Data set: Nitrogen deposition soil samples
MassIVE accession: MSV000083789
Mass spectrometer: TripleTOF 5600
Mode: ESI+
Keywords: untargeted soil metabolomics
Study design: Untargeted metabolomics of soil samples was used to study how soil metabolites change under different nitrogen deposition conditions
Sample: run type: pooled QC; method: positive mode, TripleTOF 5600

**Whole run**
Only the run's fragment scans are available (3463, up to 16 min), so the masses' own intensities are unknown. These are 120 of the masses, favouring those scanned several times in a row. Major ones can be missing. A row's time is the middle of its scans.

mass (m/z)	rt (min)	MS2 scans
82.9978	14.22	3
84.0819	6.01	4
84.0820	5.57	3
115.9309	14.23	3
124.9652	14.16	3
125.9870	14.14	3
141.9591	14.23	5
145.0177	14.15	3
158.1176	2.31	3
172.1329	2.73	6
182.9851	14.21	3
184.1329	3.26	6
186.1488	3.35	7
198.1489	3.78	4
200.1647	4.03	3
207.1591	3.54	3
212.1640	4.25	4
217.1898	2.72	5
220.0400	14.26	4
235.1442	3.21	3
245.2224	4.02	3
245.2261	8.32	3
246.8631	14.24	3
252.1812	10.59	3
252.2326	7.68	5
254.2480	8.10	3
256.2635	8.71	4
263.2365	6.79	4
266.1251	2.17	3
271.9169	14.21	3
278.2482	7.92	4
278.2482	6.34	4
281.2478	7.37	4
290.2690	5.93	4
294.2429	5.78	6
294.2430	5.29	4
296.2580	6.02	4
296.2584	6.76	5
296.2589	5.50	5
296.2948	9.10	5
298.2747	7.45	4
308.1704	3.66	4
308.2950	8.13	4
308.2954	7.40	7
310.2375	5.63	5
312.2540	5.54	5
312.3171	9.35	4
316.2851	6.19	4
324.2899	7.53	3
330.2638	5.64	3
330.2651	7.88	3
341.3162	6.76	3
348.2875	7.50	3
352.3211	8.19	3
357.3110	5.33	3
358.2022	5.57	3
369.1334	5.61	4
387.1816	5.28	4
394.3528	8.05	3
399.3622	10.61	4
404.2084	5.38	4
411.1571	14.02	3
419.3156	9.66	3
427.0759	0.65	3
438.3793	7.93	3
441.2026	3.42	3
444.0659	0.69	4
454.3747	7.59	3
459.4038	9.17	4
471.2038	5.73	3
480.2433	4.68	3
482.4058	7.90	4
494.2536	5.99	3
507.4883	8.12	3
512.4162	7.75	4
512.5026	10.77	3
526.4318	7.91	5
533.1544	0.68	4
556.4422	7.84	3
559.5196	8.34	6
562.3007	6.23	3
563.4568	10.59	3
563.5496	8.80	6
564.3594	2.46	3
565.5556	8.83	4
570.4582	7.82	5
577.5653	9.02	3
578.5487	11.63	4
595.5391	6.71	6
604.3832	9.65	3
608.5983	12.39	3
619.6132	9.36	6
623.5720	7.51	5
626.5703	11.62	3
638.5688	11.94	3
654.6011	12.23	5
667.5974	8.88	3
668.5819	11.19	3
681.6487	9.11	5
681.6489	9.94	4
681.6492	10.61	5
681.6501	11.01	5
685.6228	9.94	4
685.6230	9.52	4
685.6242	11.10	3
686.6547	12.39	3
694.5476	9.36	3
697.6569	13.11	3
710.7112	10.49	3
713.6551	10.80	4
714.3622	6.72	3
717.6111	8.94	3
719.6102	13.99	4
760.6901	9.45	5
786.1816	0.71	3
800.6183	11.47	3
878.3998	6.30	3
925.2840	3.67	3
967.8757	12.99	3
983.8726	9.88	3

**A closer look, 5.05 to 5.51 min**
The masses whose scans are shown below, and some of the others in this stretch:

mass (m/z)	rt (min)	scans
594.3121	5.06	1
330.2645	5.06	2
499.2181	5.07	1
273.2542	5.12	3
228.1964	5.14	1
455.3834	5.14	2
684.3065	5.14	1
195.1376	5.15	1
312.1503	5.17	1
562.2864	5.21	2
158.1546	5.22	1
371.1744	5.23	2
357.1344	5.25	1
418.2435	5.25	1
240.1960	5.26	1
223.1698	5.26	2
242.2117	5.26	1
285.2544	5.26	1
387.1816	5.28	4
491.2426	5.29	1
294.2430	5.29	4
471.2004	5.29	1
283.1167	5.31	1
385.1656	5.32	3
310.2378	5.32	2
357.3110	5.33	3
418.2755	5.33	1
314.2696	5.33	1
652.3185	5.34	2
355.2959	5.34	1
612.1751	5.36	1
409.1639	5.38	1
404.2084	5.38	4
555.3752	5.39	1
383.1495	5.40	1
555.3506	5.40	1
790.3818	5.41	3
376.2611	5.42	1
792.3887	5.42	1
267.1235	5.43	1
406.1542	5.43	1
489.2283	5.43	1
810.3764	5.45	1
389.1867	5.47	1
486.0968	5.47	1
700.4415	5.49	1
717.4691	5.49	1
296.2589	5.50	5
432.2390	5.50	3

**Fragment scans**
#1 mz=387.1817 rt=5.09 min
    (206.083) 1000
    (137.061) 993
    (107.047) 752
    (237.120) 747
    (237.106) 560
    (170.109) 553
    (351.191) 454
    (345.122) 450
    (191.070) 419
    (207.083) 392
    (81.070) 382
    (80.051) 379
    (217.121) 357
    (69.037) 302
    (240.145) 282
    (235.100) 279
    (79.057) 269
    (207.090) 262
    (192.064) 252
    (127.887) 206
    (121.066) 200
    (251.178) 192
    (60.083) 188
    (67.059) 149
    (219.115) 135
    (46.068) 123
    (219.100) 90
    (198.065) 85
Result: Ion formula C22H27O6+; adduct and structure open. This scan alone may not settle the call.

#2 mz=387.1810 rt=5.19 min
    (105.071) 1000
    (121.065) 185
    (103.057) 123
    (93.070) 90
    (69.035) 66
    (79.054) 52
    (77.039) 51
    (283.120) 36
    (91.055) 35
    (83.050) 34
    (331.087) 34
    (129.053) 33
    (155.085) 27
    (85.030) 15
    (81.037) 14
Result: Likely formula C22H26O6 ([M+H]+, ion C22H27O6+).
Annotated peaks: 121.065 = C8H9O+; 105.071 = C8H9+; 93.070 = C7H9+; 79.054 = C6H7+; 77.039 = C6H5+
Chance of each structure for C22H26O6 [M+H]+: 0.51 Cc1ccc(C2OC3COC(c4ccc(C)cc4)OC3C(C(O)CO)O2)cc1; 0.05 Cc1ccc(C2OCC(C3OC(c4ccc(C)cc4)OC3C(O)CO)O2)cc1; 0.04 Cc1ccc(C2OCC(C(O)C(O)C3COC(c4ccc(C)cc4)O3)O2)cc1; 0.40 something else

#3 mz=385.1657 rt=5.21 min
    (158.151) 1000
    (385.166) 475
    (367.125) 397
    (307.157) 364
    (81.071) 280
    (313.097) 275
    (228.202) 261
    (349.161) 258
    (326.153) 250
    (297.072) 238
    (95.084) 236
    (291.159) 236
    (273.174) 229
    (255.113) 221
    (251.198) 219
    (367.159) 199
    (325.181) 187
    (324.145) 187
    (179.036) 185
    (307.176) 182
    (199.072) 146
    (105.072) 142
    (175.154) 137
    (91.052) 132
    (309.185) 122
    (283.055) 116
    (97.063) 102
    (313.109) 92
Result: Ion formula C22H25O6+; adduct and structure open. This scan alone may not settle the call. Much of the strong signal is not assigned to this ion.

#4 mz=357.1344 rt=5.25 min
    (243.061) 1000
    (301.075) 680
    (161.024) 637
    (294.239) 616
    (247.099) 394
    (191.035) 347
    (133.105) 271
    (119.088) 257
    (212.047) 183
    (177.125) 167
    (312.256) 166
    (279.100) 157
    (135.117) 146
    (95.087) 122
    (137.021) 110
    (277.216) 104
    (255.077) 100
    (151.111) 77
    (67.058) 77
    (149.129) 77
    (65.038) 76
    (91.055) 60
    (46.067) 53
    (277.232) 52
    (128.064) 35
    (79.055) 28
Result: Best ion formula, uncertain: C20H21O6+. This scan alone may not settle the call. Much of the strong signal is not assigned to this ion.

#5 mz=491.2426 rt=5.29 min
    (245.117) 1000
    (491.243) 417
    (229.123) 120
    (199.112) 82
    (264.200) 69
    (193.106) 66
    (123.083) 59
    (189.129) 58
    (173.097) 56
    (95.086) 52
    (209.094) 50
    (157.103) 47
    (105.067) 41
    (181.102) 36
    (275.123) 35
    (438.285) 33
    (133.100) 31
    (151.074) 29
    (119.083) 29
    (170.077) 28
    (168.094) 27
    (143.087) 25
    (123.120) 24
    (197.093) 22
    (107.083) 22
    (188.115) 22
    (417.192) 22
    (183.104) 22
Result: Likely formula C30H34O6 ([M+H]+, ion C30H35O6+).
Annotated peaks: 491.243 = C30H35O6+ precursor; 245.117 = C15H17O3+; 229.123 = C15H17O2+; 199.112 = C14H15O+; 193.106 = C8H17O5+; 189.129 = C13H17O+; 173.097 = C12H13O+; 95.086 = C7H11+

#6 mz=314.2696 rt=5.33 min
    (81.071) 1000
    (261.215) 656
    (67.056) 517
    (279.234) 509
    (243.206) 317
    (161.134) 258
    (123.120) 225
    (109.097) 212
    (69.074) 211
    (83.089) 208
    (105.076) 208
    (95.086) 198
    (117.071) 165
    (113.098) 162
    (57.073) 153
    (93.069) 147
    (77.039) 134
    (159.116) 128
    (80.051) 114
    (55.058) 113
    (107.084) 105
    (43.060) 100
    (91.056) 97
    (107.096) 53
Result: Ion formula C18H36NO3+; adduct and structure open. This scan alone may not settle the call. Much of the strong signal is not assigned to this ion.

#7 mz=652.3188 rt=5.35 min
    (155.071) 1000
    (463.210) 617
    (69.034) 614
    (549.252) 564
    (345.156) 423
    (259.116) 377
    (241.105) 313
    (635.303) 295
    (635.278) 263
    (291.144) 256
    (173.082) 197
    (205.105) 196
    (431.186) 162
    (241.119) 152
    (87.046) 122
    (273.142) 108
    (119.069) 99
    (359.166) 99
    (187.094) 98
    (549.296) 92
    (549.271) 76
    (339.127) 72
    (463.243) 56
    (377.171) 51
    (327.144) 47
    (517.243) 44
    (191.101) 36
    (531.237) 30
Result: Likely formula C29H46O15 ([M+NH4]+, ion C29H50NO15+).
Annotated peaks: 549.252 = C25H41O13+; 517.243 = C28H37O9+; 345.156 = C16H25O8+; 339.127 = C13H23O10+; 327.144 = C16H23O7+; 291.144 = C13H23O7+; 259.116 = C12H19O6+; 205.105 = C9H17O5+; 173.082 = C8H13O4+; 155.071 = C8H11O3+; 119.069 = C5H11O3+; 69.034 = C4H5O+
Chance of each structure for C29H46O15 [M+NH4]+: 0.16 COC(=O)CC(C)OC(=O)CC(C)OC(=O)CC(C)OC(=O)CC(C)OC(=O)CC(C)OC(=O)CC(C)OC(=O)CC(C)O (in silico); 0.84 something else

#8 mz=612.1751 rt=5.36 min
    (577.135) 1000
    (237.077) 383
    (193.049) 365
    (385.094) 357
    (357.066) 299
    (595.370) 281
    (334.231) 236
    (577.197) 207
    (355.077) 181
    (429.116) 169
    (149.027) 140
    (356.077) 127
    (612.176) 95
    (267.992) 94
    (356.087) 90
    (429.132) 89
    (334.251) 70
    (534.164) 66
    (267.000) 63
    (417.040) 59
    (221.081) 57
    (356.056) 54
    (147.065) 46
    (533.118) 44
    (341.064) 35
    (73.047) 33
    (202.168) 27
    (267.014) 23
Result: Likely formula C30H26O13 ([M+NH4]+, ion C30H30NO13+).
Annotated peaks: 612.176 = C30H30NO13+ precursor; 577.135 = C30H25O12+ (loss of H2O + NH3); 429.132 = C26H21O6+; 385.094 = C20H17O8+; 357.066 = C11H17O13+; 356.077 = C18H14NO7+; 267.992 = C6H6NO11+; 267.000 = C7H7O11+; 237.077 = C12H13O5+; 221.081 = C12H13O4+; 193.049 = C10H9O4+; 147.065 = C6H11O4+
Chance of each structure for C30H26O13 [M+NH4]+: 0.49 O=C(O)c1ccc(C(=O)OCCOC(=O)c2ccc(C(=O)OCCOC(=O)c3ccc(C(=O)OCCO)cc3)cc2)cc1; 0.51 something else

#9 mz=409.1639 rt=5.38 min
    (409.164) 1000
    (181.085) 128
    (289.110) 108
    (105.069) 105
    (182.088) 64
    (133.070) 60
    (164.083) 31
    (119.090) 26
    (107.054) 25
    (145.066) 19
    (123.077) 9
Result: Likely formula C22H26O6 ([M+Na]+, ion C22H26NaO6+). This ion alone may not settle the call.
Annotated peaks: 409.164 = C22H26NaO6+ precursor; 145.066 = C10H9O+; 123.077 = C6H12NaO+; 105.069 = C8H9+

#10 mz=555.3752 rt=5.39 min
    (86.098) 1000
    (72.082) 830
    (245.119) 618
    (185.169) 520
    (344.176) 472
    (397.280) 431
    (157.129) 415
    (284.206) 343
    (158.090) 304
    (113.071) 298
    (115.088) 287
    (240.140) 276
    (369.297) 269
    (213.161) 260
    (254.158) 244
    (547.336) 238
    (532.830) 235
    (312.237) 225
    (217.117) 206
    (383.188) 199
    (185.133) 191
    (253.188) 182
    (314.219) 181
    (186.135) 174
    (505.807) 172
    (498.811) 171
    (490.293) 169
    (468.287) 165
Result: By mass alone: 86.098 C5H12N+, 72.082 C4H10N+. Often a marker: 86.098 (leucine or isoleucine immonium); isomers are possible.

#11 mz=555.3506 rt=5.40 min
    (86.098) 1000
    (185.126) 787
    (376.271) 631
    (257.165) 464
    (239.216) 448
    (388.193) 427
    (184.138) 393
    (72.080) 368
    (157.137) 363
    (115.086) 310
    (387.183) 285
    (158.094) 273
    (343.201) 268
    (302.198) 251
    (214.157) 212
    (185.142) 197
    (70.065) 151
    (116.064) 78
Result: By mass alone: 115.086 C5H11N2O+, 86.098 C5H12N+, 72.080 C4H10N+, 70.065 C4H8N+. Often a marker: 86.098 (leucine or isoleucine immonium), 70.065 (proline immonium); isomers are possible.

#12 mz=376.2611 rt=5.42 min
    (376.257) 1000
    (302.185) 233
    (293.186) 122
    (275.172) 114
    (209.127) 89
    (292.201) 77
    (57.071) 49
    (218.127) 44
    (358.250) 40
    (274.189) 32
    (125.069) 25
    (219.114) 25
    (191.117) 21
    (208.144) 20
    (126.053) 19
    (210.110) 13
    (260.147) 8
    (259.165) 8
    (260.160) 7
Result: [M+H]+ of C21H33N3O3; best candidate, uncertain: CC(C)(C)C(=O)Nc1cc(NC(=O)C(C)(C)C)cc(NC(=O)C(C)(C)C)c1.
Annotated peaks: 376.257 = C21H34N3O3+ precursor; 358.250 = C21H32N3O2+ (loss of H2O); 302.185 = C17H24N3O2+ (loss of C4H10O); 293.186 = C16H25N2O3+ (loss of C5H9N); 292.201 = C16H26N3O2+ (loss of C5H8O); 274.189 = C16H24N3O+; 219.114 = C12H15N2O2+; 209.127 = C11H17N2O2+; 208.144 = C11H18N3O+; 191.117 = C11H15N2O+; 57.071 = C4H9+
Chance of each structure for C21H33N3O3 [M+H]+: 0.69 CC(C)(C)C(=O)Nc1cc(NC(=O)C(C)(C)C)cc(NC(=O)C(C)(C)C)c1; 0.31 something else

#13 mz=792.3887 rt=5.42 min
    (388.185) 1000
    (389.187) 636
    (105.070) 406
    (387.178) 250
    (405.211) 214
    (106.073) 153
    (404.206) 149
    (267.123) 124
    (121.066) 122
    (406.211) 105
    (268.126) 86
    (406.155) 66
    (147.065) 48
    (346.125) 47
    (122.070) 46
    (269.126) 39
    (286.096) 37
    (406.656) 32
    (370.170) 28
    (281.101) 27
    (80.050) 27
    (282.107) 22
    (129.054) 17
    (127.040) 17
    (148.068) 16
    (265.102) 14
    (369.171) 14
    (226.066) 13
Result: By mass alone: 121.066 C8H9O+, 105.070 C8H9+.

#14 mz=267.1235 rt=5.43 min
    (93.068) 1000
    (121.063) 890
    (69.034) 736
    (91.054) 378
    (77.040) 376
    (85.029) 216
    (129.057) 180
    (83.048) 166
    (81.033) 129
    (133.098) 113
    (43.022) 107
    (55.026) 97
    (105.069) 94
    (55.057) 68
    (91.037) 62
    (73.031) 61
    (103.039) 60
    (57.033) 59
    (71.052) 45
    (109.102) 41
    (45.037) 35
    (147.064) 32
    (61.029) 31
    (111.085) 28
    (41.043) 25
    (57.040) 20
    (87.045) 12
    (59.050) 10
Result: Ion formula C14H19O5+; adduct and structure open.

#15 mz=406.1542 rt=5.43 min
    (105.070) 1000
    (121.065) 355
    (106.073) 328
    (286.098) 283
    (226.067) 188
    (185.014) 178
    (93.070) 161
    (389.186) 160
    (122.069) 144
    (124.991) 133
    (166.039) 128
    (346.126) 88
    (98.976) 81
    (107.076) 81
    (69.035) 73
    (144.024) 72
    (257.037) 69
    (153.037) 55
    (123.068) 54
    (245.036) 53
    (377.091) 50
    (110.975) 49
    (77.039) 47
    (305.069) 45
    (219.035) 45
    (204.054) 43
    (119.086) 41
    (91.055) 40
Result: By mass alone: 105.070 C8H9+, 93.070 C7H9+, 69.035 C4H5O+.

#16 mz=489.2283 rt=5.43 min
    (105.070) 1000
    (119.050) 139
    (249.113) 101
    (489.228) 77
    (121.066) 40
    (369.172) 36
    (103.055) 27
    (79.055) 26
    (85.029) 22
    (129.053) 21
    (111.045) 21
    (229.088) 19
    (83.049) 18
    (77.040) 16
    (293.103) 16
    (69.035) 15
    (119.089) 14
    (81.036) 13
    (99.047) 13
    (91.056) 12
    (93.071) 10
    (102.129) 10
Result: Formula candidates: C30H33O6+ 0.43. By mass alone: 105.070 C8H9+.

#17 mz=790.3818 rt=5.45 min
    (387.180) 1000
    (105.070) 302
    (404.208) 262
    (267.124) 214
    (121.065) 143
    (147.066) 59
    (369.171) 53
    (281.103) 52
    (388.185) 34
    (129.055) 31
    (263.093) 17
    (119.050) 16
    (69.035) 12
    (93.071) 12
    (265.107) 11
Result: Elutes with scan 9, and together they fit one molecule, C22H26O6, as [M+Na]+ there and [2M+NH4]+ here. That would make the ion C44H56NO12+.
Annotated peaks: 404.208 = C22H30NO6+; 387.180 = C22H27O6+; 369.171 = C22H25O5+; 281.103 = C14H17O6+; 267.124 = C14H19O5+; 147.066 = C6H11O4+; 121.065 = C8H9O+; 105.070 = C8H9+

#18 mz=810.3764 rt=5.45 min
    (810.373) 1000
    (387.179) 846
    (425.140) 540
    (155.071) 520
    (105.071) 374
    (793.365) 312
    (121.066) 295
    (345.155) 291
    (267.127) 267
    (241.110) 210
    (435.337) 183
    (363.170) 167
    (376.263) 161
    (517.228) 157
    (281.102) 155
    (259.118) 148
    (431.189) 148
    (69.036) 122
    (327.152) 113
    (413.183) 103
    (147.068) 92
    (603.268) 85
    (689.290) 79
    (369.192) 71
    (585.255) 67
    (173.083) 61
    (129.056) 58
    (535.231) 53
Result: Best ion formula, uncertain: C36H60NO19+.
Annotated peaks: 810.373 = C36H60NO19+ precursor; 689.290 = C28H49O19+; 603.268 = C28H43O14+; 585.255 = C28H41O13+; 517.228 = C24H37O12+; 425.140 = C27H21O5+; 413.183 = C20H29O9+; 387.179 = C22H27O6+; 376.263 = C26H34NO+; 369.192 = C19H29O7+; 345.155 = C16H25O8+; 281.102 = C14H17O6+; 259.118 = C12H19O6+; 155.071 = C8H11O3+; 129.056 = C6H9O3+; 121.066 = C8H9O+; 105.071 = C8H9+

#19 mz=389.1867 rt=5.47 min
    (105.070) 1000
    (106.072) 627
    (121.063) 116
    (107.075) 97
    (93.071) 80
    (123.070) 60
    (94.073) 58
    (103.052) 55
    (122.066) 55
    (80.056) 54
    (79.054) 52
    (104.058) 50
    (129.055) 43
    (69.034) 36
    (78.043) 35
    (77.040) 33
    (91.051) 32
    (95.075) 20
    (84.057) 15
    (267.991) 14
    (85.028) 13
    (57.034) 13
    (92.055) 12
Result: Likely formula C22H26O6 ([M+H]+, ion C22H27O6+). The selected precursor is its M+2 isotope peak.

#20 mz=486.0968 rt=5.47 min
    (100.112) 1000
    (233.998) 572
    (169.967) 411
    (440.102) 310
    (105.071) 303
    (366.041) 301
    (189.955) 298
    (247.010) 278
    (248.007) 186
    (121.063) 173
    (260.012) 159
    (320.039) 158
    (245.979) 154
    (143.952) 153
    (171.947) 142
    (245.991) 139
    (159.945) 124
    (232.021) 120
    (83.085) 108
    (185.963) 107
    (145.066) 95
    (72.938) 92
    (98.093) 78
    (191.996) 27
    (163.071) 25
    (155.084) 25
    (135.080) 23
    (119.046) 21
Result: By mass alone: 105.071 C8H9+, 100.112 C6H14N+, 83.085 C6H11+.

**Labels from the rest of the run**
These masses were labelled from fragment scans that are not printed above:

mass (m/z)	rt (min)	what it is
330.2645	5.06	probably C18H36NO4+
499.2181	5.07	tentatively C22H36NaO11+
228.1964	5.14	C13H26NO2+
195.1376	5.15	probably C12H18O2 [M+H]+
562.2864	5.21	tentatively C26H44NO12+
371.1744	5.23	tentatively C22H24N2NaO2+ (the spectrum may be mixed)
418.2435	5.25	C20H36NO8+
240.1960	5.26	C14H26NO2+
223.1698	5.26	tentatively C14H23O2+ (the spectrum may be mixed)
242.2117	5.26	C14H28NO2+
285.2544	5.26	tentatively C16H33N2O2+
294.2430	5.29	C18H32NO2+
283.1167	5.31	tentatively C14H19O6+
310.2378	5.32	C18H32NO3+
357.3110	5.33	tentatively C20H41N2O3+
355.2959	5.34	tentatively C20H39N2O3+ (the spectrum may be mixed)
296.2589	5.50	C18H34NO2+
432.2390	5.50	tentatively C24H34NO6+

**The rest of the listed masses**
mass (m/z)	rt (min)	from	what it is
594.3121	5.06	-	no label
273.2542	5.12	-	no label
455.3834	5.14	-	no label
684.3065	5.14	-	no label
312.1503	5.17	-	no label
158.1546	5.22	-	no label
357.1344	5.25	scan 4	tentatively C20H21O6+ (the spectrum may be mixed)
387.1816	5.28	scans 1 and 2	probably C22H26O6 [M+H]+
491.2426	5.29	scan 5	probably C30H34O6 [M+H]+
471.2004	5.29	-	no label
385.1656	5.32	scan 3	probably C22H25O6+ (the spectrum may be mixed)
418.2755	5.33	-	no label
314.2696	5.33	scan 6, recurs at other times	probably C18H36NO3+ (the spectrum may be mixed) (perhaps background, or a peak's tail)
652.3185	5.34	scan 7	probably C29H46O15 [M+NH4]+
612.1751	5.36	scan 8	probably C30H26O13 [M+NH4]+
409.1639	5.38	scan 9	probably C22H26O6 [M+Na]+
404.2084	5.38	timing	probably [M+NH4]+ of the molecule that gives 409.1639 (C22H26O6)
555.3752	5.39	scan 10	no label
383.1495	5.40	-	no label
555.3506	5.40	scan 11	no label
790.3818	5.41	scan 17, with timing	probably [2M+NH4]+ of the molecule that gives 409.1639 (C22H26O6)
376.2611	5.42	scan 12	tentatively CC(C)(C)C(=O)Nc1cc(NC(=O)C(C)(C)C)cc(NC(=O)C(C)(C)C)c1, C21H33N3O3 [M+H]+, usually a lab contaminant
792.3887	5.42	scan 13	no label
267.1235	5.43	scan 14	probably C14H19O5+
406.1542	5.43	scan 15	no label
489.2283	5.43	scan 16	no label
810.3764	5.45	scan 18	tentatively C36H60NO19+
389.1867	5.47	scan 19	perhaps an isotope peak of C22H27O6+
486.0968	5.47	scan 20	no label
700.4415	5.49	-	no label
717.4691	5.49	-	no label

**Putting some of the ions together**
- At 5.38 min, 3 masses probably come from one molecule, C22H26O6: 409.1639 [M+Na]+, 404.2084 [M+NH4]+ and 790.3818 [2M+NH4]+.